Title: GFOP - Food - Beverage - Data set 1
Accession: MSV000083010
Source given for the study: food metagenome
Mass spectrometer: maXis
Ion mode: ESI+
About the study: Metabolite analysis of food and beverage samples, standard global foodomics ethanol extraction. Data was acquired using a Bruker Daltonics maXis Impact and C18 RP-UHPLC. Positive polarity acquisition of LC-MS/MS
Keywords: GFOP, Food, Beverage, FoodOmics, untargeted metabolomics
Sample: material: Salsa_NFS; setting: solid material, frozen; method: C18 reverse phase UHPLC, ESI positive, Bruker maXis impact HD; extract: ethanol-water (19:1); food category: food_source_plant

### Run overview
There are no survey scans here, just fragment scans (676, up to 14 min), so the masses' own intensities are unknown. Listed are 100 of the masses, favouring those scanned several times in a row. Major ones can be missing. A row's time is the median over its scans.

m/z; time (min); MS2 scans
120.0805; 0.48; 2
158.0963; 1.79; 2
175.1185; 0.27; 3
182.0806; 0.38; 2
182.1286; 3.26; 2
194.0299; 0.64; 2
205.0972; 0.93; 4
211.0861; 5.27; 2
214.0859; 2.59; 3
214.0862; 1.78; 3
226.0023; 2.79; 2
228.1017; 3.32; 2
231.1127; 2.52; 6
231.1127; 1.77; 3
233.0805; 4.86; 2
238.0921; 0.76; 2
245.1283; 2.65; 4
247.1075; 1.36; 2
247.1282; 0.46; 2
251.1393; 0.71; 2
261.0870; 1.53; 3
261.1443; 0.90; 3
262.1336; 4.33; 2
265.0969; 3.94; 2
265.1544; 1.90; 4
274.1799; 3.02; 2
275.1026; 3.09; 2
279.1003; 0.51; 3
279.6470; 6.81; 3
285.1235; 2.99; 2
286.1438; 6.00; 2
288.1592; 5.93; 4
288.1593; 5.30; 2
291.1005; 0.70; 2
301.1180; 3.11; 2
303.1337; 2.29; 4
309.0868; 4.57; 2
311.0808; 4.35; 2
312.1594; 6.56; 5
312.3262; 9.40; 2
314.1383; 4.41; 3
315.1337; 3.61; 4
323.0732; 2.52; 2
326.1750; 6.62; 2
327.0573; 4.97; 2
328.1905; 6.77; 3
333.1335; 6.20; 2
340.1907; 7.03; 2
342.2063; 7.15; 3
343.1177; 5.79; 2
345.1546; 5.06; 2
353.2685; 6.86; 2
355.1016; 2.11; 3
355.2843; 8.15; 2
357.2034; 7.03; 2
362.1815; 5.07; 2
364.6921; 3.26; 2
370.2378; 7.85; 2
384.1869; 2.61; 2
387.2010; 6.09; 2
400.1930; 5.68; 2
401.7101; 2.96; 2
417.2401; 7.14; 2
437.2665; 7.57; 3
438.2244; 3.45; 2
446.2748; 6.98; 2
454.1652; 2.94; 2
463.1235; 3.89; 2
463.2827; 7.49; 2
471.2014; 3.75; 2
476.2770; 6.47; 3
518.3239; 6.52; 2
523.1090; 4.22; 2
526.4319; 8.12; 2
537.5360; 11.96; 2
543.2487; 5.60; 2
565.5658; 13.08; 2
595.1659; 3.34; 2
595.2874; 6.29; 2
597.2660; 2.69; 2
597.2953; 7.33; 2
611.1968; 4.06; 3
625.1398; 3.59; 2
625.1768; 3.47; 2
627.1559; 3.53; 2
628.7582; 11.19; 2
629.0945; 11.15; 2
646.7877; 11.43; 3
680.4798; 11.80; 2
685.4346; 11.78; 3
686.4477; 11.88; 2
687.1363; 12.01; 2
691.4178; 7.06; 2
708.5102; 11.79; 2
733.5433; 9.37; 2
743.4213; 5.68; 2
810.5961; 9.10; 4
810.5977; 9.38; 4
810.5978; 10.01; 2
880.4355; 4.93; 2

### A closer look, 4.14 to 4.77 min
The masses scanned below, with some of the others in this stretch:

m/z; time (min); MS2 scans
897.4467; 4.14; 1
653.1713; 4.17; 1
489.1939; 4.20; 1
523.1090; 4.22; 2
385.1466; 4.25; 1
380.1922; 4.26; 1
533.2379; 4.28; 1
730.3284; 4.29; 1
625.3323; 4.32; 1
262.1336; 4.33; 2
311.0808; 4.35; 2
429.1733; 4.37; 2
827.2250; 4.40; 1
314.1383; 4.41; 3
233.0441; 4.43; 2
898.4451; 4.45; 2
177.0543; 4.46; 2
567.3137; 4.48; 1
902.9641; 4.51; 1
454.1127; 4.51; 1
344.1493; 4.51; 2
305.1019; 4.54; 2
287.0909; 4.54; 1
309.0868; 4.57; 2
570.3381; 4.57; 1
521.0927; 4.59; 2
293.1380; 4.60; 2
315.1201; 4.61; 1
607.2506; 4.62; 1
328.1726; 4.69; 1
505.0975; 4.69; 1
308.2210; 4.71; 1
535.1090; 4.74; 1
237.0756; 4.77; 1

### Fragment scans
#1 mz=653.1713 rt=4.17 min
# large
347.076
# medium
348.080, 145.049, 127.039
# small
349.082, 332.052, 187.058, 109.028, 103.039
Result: The ion is C29H33O17+. Confidence 1.00.
Peak formulas, by exact mass: 347.076 C17H15O8+; 145.049 C6H9O4+; 127.039 C6H7O3+

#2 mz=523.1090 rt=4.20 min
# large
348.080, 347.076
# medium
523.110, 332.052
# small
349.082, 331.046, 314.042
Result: Likely formula C23H22O14 ([M+H]+, ion C23H23O14+). Confidence 0.97. Class: Flavonoids.
Ranked candidates for C23H22O14 [M+H]+: Spinatoside, COc1c(O)cc2oc(-c3ccc(OC4OC(C(=O)O)C(O)C(O)C4O)c(O)c3)c(OC)c(=O)c2c1O 10%; COc1c(O)cc2oc(-c3ccc(O)c(OC4OC(C(=O)O)C(O)C(O)C4O)c3)c(OC)c(=O)c2c1O 4%; not listed 86%
Peak formulas, by exact mass: 523.110 precursor; 347.076 C17H15O8+; 332.052 C16H12O8+•

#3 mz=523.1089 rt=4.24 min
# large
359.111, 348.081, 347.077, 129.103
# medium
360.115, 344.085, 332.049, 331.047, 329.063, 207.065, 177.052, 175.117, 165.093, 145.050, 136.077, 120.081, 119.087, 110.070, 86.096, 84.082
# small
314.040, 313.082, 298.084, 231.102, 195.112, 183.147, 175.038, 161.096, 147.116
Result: Mass differences fit C6H8O6 to 347.077. Low-mass fragments fit 120.081 C8H10N+, 86.096 C5H12N+.

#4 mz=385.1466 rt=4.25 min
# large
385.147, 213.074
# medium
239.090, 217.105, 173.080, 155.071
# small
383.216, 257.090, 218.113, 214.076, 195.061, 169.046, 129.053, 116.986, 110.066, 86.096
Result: Likely formula C16H26O9 ([M+Na]+, ion C16H26NaO9+). Confidence 0.98. Class: Carboxylic acids and derivatives.
Ranked candidates for C16H26O9 [M+Na]+: O=C(O)CCCCC(=O)OCCOC(=O)CCCCC(=O)OCCO (in silico) 19%; not listed 81%
Peak formulas, by exact mass: 385.147 precursor; 239.090 C12H15O5+; 217.105 C8H18NaO5+; 213.074 C8H14NaO5+; 173.080 C8H13O4+; 169.046 C6H10NaO4+; 155.071 C8H11O3+; 129.053 C4H10NaO3+

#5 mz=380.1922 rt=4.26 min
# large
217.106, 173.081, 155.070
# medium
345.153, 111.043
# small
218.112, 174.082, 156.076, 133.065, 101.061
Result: Elutes with scan 4, and together they fit one molecule, C16H26O9, as [M+Na]+ there and [M+NH4]+ here. Likely O=C(O)CCCCC(=O)OCCOCCOC(=O)CCCCC(=O)O (C16H26O9, [M+NH4]+). Confidence 0.78. Class: Carboxylic acids and derivatives.
Ranked candidates for C16H26O9 [M+NH4]+: O=C(O)CCCCC(=O)OCCOCCOC(=O)CCCCC(=O)O 78%; not listed 22%
Peak formulas, by exact mass: 345.153 C16H25O8+ (loss of H2O + NH3); 217.106 C10H17O5+ (*CCOCCOC(=O)CCCCC(=O)O); 173.081 C8H13O4+ (*CCOC(=O)CCCCC(=O)O); 155.070 C8H11O3+; 111.043 C6H7O2+; 101.061 C5H9O2+ (*CCCCC(=O)O)

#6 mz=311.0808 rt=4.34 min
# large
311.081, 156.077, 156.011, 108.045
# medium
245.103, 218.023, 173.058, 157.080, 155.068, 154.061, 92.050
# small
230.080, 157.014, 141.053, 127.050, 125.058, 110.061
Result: Likely Sulfadimethoxine, COc1cc(NS(=O)(=O)c2ccc(N)cc2)nc(OC)n1 (C12H14N4O4S, [M+H]+). Confidence 0.79. Class: Benzene and substituted derivatives.
Ranked candidates for C12H14N4O4S [M+H]+: Sulfadimethoxine, COc1cc(NS(=O)(=O)c2ccc(N)cc2)nc(OC)n1 79%; sulphamoprine, COc1cc(OC)nc(NS(=O)(=O)c2ccc(N)cc2)n1 9%; Sulfadoxine, COc1ncnc(NS(=O)(=O)c2ccc(N)cc2)c1OC 5%; not listed 7%
Peak formulas, by exact mass: 311.081 precursor; 245.103 C12H13N4O2+ (loss of H2O2S); 218.023 C6H8N3O4S+ (*S(=O)(=O)Nc1cc(OC)nc(OC)n1); 156.077 C6H10N3O2+ (*Nc1cc(OC)nc(OC)n1); 156.011 C6H6NO2S+ (*S(=O)(=O)c1ccc(N)cc1); 154.061 C6H8N3O2+ (*Nc1cc(OC)nc(OC)n1); 108.045 C6H6NO+; 92.050 C6H6N+ (*c1ccc(N)cc1)

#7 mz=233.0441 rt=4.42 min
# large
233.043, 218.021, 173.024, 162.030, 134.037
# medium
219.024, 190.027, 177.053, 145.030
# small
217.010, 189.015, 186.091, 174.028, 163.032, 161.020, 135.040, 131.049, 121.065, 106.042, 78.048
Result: Likely formula C12H8O5 ([M+H]+, ion C12H9O5+). Confidence 0.99.
Ranked candidates for C12H8O5 [M+H]+: 8-Hydroxybergapten, COc1c2ccoc2c(O)c2oc(=O)ccc12 5%; 5-Hydroxyxanthotoxin, COc1c2occc2c(O)c2ccc(=O)oc12 5%; 6-hydroxy-5-methoxyfuro[2,3-h]chromen-2-one, COc1c(O)c2occc2c2oc(=O)ccc12 (in silico) 3%; not listed 87%
Peak formulas, by exact mass: 233.043 precursor; 218.021 C11H6O5+•; 162.030 C9H6O3+•; 134.037 C8H6O2+•

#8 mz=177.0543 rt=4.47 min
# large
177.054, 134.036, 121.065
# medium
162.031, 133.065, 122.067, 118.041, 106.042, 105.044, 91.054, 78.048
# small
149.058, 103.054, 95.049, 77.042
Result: Neutral formula C10H8O3 ([M+H]+); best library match herniarin, SMILES COc1ccc2ccc(=O)oc2c1. Belongs to Phenylpropanoids and polyketides > Coumarins and derivatives.
Peak formulas, by exact mass: 177.054 precursor; 162.031 C9H6O3+•; 134.036 C8H6O2+•; 133.065 C9H9O+ (loss of CO2); 121.065 C8H9O+ (loss of C2O2); 95.049 C6H7O+ (loss of C4H2O2); 91.054 C7H7+ (loss of C3H2O3)

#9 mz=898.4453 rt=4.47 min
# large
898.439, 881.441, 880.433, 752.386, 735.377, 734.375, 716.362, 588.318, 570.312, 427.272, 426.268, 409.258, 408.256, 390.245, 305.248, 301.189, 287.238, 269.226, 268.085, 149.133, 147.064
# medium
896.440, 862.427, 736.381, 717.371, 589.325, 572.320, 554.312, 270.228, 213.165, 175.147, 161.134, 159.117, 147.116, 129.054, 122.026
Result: Mass differences fit H2O to 880.433, C6H10O4 to 752.386. Low-mass fragments fit 159.117 C12H15+, 147.116 C11H15+, 129.054 C6H9O3+.

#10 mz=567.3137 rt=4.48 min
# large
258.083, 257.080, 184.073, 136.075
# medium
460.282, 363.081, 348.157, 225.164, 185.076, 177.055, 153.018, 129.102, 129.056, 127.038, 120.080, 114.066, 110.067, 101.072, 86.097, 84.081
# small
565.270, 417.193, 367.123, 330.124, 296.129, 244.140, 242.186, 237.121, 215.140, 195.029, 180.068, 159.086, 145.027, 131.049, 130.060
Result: Low-mass fragments fit 136.075 C8H10NO+, 129.102 C6H13N2O+, 120.080 C8H10N+, 114.066 C4H8N3O+, 86.097 C5H12N+, 84.081 C5H10N+.

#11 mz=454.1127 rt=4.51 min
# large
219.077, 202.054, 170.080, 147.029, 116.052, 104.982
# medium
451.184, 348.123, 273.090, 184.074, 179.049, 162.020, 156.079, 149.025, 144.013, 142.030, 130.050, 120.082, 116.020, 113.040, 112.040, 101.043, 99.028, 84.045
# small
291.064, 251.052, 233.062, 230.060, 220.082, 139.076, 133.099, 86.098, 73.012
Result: Low-mass fragments fit 147.029 C5H7O5+, 130.050 C5H8NO3+.

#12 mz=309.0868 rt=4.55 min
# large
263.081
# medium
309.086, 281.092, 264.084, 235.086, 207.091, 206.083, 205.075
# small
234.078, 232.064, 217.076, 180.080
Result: Likely Flazin, O=C(O)c1cc2c([nH]c3ccccc32)c(-c2ccc(CO)o2)n1 (C17H12N2O4, [M+H]+). Confidence 0.81. Class: Harmala alkaloids.
Ranked candidates for C17H12N2O4 [M+H]+: Flazin, O=C(O)c1cc2c([nH]c3ccccc32)c(-c2ccc(CO)o2)n1 81%; not listed 19%
Peak formulas, by exact mass: 309.086 precursor; 281.092 C16H13N2O3+ (loss of CO); 263.081 C16H11N2O2+ (loss of CH2O2); 235.086 C15H11N2O+ (loss of C2H2O3); 207.091 C14H11N2+; 206.083 C14H10N2+•; 205.075 C14H9N2+

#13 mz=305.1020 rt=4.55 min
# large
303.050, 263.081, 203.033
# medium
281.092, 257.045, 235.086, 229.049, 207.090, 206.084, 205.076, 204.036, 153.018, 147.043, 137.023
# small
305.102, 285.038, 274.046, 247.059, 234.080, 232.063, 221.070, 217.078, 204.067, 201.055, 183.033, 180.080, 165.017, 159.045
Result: The ion is C16H17O6+. This scan alone may not settle the call. Much of the strong signal is not assigned to this ion.

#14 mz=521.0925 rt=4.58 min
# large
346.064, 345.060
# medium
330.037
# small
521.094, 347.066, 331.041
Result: Tentatively COc1c(-c2ccc(OC3OC(C(=O)O)C(O)C(O)C3O)c(O)c2)oc2cc3c(c(O)c2c1=O)OCO3 or a related isomer (C23H20O14, [M+H]+). Confidence 0.51. Class: Flavonoids.
Ranked candidates for C23H20O14 [M+H]+: COc1c(-c2ccc(OC3OC(C(=O)O)C(O)C(O)C3O)c(O)c2)oc2cc3c(c(O)c2c1=O)OCO3 24%; not listed 76%
Peak formulas, by exact mass: 521.094 precursor; 345.060 C17H13O8+; 330.037 C16H10O8+•

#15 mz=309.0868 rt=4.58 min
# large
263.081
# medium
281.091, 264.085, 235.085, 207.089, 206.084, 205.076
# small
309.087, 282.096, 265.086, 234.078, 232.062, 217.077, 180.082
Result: Likely Flazin, O=C(O)c1cc2c([nH]c3ccccc32)c(-c2ccc(CO)o2)n1 (C17H12N2O4, [M+H]+). Confidence 0.81. Class: Harmala alkaloids.
Ranked candidates for C17H12N2O4 [M+H]+: Flazin, O=C(O)c1cc2c([nH]c3ccccc32)c(-c2ccc(CO)o2)n1 81%; not listed 19%
Peak formulas, by exact mass: 309.087 precursor; 263.081 C16H11N2O2+ (loss of CH2O2); 217.077 C15H9N2+ (loss of C2H4O4); 206.084 C14H10N2+•; 205.076 C14H9N2+

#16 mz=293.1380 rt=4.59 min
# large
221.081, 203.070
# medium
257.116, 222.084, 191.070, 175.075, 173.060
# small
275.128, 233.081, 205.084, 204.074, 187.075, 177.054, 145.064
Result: The ion is C16H21O5+. Confidence 1.00. Class: Benzopyrans.
Ranked candidates for C16H20O5 [M+H]+: Coriandrone B, COc1cc2c(c3c1CC(O)C(C)(C)O3)C(=O)OC(C)C2 15%; C=C(C)C(O)Cc1c(OC)cc2c(c1O)C(=O)OC(C)C2 7%; COc1cc2c(c(O)c1CC1OC1(C)C)C(=O)OC(C)C2 (in silico) 5%; Coriandrone A, COc1cc2c(c3c1CC(C(C)(C)O)O3)C(=O)OC(C)C2 5%; not listed 68%
Peak formulas, by exact mass: 275.128 C16H19O4+ (loss of H2O); 257.116 C16H17O3+ (loss of 2 H2O); 221.081 C12H13O4+ (loss of C4H8O); 203.070 C12H11O3+ (loss of C4H10O2); 191.070 C11H11O3+; 175.075 C11H11O2+; 173.060 C11H9O2+

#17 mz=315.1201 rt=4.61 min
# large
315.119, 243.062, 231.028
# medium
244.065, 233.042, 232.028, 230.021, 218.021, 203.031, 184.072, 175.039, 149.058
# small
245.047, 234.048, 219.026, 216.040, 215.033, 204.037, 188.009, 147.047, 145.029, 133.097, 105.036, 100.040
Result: Ion formula probably C16H20NaO5+. Confidence 0.56.
Peak formulas, by exact mass: 315.119 precursor; 243.062 C12H12NaO4+ (loss of C4H8O); 233.042 C10H10NaO5+ (loss of C6H10); 203.031 C9H8NaO4+; 175.039 C10H7O3+

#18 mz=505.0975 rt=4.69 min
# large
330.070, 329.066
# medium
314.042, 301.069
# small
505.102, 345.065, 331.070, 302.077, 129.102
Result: Likely formula C23H20O13 ([M+H]+, ion C23H21O13+). Confidence 0.98.
Peak formulas, by exact mass: 505.102 precursor; 329.066 C17H13O7+; 314.042 C16H10O7+•

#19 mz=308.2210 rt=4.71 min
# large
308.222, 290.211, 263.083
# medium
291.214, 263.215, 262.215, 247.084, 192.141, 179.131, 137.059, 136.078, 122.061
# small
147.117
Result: The ion is C18H30NO3+. This scan alone may not settle the call.

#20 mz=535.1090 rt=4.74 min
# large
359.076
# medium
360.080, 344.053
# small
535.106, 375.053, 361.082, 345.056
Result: Likely formula C24H22O14 ([M+H]+, ion C24H23O14+). Confidence 0.99.
Ranked candidates for C24H22O14 [M+H]+: COc1cc(-c2oc3cc4c(c(O)c3c(=O)c2OC)OCO4)ccc1OC1OC(C(=O)O)C(O)C(O)C1O 13%; not listed 87%
Peak formulas, by exact mass: 535.106 precursor; 359.076 C18H15O8+; 344.053 C17H12O8+•

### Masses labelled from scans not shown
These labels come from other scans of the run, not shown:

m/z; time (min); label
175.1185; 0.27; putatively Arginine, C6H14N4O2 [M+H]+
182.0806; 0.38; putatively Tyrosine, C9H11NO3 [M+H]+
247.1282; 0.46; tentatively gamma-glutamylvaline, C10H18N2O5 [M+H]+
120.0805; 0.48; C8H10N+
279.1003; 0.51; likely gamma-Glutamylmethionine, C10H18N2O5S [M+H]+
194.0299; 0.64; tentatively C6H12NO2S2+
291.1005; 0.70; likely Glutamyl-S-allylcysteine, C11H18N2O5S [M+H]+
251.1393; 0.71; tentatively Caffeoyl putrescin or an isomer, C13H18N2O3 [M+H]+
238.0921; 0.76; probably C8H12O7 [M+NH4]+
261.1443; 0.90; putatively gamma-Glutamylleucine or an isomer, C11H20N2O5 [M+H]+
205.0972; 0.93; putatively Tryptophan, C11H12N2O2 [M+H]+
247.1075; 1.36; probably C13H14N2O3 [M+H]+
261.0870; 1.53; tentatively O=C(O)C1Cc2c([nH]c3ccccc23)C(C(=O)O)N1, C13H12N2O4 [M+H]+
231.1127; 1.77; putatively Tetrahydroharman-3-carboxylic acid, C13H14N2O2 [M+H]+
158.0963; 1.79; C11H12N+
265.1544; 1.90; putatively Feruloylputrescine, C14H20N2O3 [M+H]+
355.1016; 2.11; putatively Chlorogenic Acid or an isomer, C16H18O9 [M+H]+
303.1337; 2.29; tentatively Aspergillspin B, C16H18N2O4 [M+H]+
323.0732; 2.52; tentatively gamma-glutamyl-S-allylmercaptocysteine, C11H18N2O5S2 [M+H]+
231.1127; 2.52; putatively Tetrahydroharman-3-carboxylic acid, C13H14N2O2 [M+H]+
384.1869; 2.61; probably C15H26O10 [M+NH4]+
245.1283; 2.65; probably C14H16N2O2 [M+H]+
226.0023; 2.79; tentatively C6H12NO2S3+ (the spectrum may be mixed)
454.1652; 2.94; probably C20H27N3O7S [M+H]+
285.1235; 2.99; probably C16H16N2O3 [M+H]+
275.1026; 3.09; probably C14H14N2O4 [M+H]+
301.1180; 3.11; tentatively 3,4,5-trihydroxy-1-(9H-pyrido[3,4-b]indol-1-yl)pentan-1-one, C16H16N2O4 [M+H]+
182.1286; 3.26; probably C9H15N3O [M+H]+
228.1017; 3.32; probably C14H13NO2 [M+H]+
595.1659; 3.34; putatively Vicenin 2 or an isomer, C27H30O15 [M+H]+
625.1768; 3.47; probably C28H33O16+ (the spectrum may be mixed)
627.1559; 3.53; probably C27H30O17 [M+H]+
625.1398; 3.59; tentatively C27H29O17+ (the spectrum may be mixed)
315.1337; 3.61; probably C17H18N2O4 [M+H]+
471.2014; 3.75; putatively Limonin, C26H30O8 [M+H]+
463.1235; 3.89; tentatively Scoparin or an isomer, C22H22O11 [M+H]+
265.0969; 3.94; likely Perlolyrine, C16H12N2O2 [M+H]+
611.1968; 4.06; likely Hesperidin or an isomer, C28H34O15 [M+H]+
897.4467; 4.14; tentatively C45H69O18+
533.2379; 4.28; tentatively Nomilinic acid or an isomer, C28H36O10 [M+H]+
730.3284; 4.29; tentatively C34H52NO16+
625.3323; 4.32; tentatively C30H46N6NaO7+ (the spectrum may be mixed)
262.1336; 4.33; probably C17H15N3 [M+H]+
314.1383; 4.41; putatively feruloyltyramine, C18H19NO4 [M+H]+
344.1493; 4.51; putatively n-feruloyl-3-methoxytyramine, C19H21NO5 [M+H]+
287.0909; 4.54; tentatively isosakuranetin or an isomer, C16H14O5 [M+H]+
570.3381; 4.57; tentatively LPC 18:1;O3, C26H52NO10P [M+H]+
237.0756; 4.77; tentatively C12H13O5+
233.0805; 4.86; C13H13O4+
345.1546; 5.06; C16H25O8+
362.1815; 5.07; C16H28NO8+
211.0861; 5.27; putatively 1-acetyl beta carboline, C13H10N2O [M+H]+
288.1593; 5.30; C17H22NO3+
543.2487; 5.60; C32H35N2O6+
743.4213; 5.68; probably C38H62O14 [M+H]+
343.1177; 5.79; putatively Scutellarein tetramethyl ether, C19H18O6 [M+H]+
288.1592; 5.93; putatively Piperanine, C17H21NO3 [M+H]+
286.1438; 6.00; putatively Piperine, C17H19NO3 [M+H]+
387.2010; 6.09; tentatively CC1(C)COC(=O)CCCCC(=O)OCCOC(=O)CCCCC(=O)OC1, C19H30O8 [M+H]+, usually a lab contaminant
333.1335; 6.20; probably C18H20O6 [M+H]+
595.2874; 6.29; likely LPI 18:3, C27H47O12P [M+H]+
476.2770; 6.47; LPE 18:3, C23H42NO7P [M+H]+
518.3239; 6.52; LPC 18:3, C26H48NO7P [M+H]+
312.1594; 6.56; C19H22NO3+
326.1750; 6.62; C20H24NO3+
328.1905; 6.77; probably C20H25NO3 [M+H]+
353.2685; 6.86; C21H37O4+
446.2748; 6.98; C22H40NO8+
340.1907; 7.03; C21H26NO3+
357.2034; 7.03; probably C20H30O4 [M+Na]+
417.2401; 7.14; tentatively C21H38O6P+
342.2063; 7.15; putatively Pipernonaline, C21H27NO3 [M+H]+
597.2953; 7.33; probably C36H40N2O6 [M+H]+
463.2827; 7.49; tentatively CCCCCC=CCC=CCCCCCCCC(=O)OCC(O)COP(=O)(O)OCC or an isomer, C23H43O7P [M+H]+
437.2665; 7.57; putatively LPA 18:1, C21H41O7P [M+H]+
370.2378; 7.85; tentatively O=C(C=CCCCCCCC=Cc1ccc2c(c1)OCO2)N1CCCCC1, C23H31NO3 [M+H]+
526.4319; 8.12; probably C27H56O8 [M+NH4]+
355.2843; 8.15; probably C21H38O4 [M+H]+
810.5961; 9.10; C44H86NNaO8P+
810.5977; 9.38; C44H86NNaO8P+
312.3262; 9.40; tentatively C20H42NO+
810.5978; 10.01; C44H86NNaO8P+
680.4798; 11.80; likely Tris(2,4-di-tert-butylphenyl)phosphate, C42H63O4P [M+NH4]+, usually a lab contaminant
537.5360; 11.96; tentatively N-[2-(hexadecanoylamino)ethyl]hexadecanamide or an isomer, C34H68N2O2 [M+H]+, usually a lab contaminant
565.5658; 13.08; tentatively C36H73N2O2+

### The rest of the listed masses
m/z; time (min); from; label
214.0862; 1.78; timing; probably [M+H-NH3]+ of the molecule that gives 231.1127 (putatively Tetrahydroharman-3-carboxylic acid)
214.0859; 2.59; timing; probably [M+H-NH3]+ of the molecule that gives 231.1127 (putatively Tetrahydroharman-3-carboxylic acid)
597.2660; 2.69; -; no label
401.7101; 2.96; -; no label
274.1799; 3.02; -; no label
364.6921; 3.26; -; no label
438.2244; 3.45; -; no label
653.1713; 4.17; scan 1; C29H33O17+
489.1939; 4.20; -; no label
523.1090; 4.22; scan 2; probably C23H22O14 [M+H]+
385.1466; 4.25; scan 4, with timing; probably [M+Na]+ of the molecule that gives 380.1922 (likely O=C(O)CCCCC(=O)OCCOCCOC(=O)CCCCC(=O)O), usually a lab contaminant
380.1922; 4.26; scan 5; likely O=C(O)CCCCC(=O)OCCOCCOC(=O)CCCCC(=O)O, C16H26O9 [M+NH4]+, usually a lab contaminant
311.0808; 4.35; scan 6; likely Sulfadimethoxine, C12H14N4O4S [M+H]+, often an added standard
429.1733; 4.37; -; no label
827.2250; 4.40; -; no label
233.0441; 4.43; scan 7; probably C12H8O5 [M+H]+
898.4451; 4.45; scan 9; no label
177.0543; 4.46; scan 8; putatively herniarin, C10H8O3 [M+H]+
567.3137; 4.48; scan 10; no label
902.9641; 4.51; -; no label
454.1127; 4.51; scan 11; no label
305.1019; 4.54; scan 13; probably C16H17O6+ (the spectrum may be mixed)
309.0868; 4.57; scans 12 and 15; likely Flazin, C17H12N2O4 [M+H]+
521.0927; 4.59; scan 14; tentatively COc1c(-c2ccc(OC3OC(C(=O)O)C(O)C(O)C3O)c(O)c2)oc2cc3c(c(O)c2c1=O)OCO3 or an isomer, C23H20O14 [M+H]+
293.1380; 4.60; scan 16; C16H21O5+
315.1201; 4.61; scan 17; tentatively C16H20NaO5+
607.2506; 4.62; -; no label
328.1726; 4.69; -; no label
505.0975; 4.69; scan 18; probably C23H20O13 [M+H]+
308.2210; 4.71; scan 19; probably C18H30NO3+
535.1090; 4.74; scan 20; probably C24H22O14 [M+H]+
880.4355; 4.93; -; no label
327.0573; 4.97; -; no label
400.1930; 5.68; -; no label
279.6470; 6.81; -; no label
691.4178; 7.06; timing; probably [2M+Na]+ of the molecule that gives 357.2034 (C20H30O4)
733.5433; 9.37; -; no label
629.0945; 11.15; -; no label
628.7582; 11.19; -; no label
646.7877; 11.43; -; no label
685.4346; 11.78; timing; probably [M+Na]+ of the molecule that gives 680.4798 (likely Tris(2,4-di-tert-butylphenyl)phosphate), usually a lab contaminant
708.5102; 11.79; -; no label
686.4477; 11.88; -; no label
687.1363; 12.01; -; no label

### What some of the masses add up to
- At 1.77 min, 2 masses probably come from one molecule, putatively Tetrahydroharman-3-carboxylic acid (C13H14N2O2): 231.1127 [M+H]+ and 214.0862 [M+H-NH3]+.
- At 2.52 min, 2 masses probably come from one molecule, putatively Tetrahydroharman-3-carboxylic acid (C13H14N2O2): 231.1127 [M+H]+ and 214.0859 [M+H-NH3]+.
- At 4.26 min, 2 masses probably come from one molecule, likely O=C(O)CCCCC(=O)OCCOCCOC(=O)CCCCC(=O)O (C16H26O9), usually a lab contaminant: 380.1922 [M+NH4]+ and 385.1466 [M+Na]+.
- At 7.03 min, 2 masses probably come from one molecule, C20H30O4: 357.2034 [M+Na]+ and 691.4178 [2M+Na]+.
- At 11.80 min, 2 masses probably come from one molecule, likely Tris(2,4-di-tert-butylphenyl)phosphate (C42H63O4P), usually a lab contaminant: 680.4798 [M+NH4]+ and 685.4346 [M+Na]+.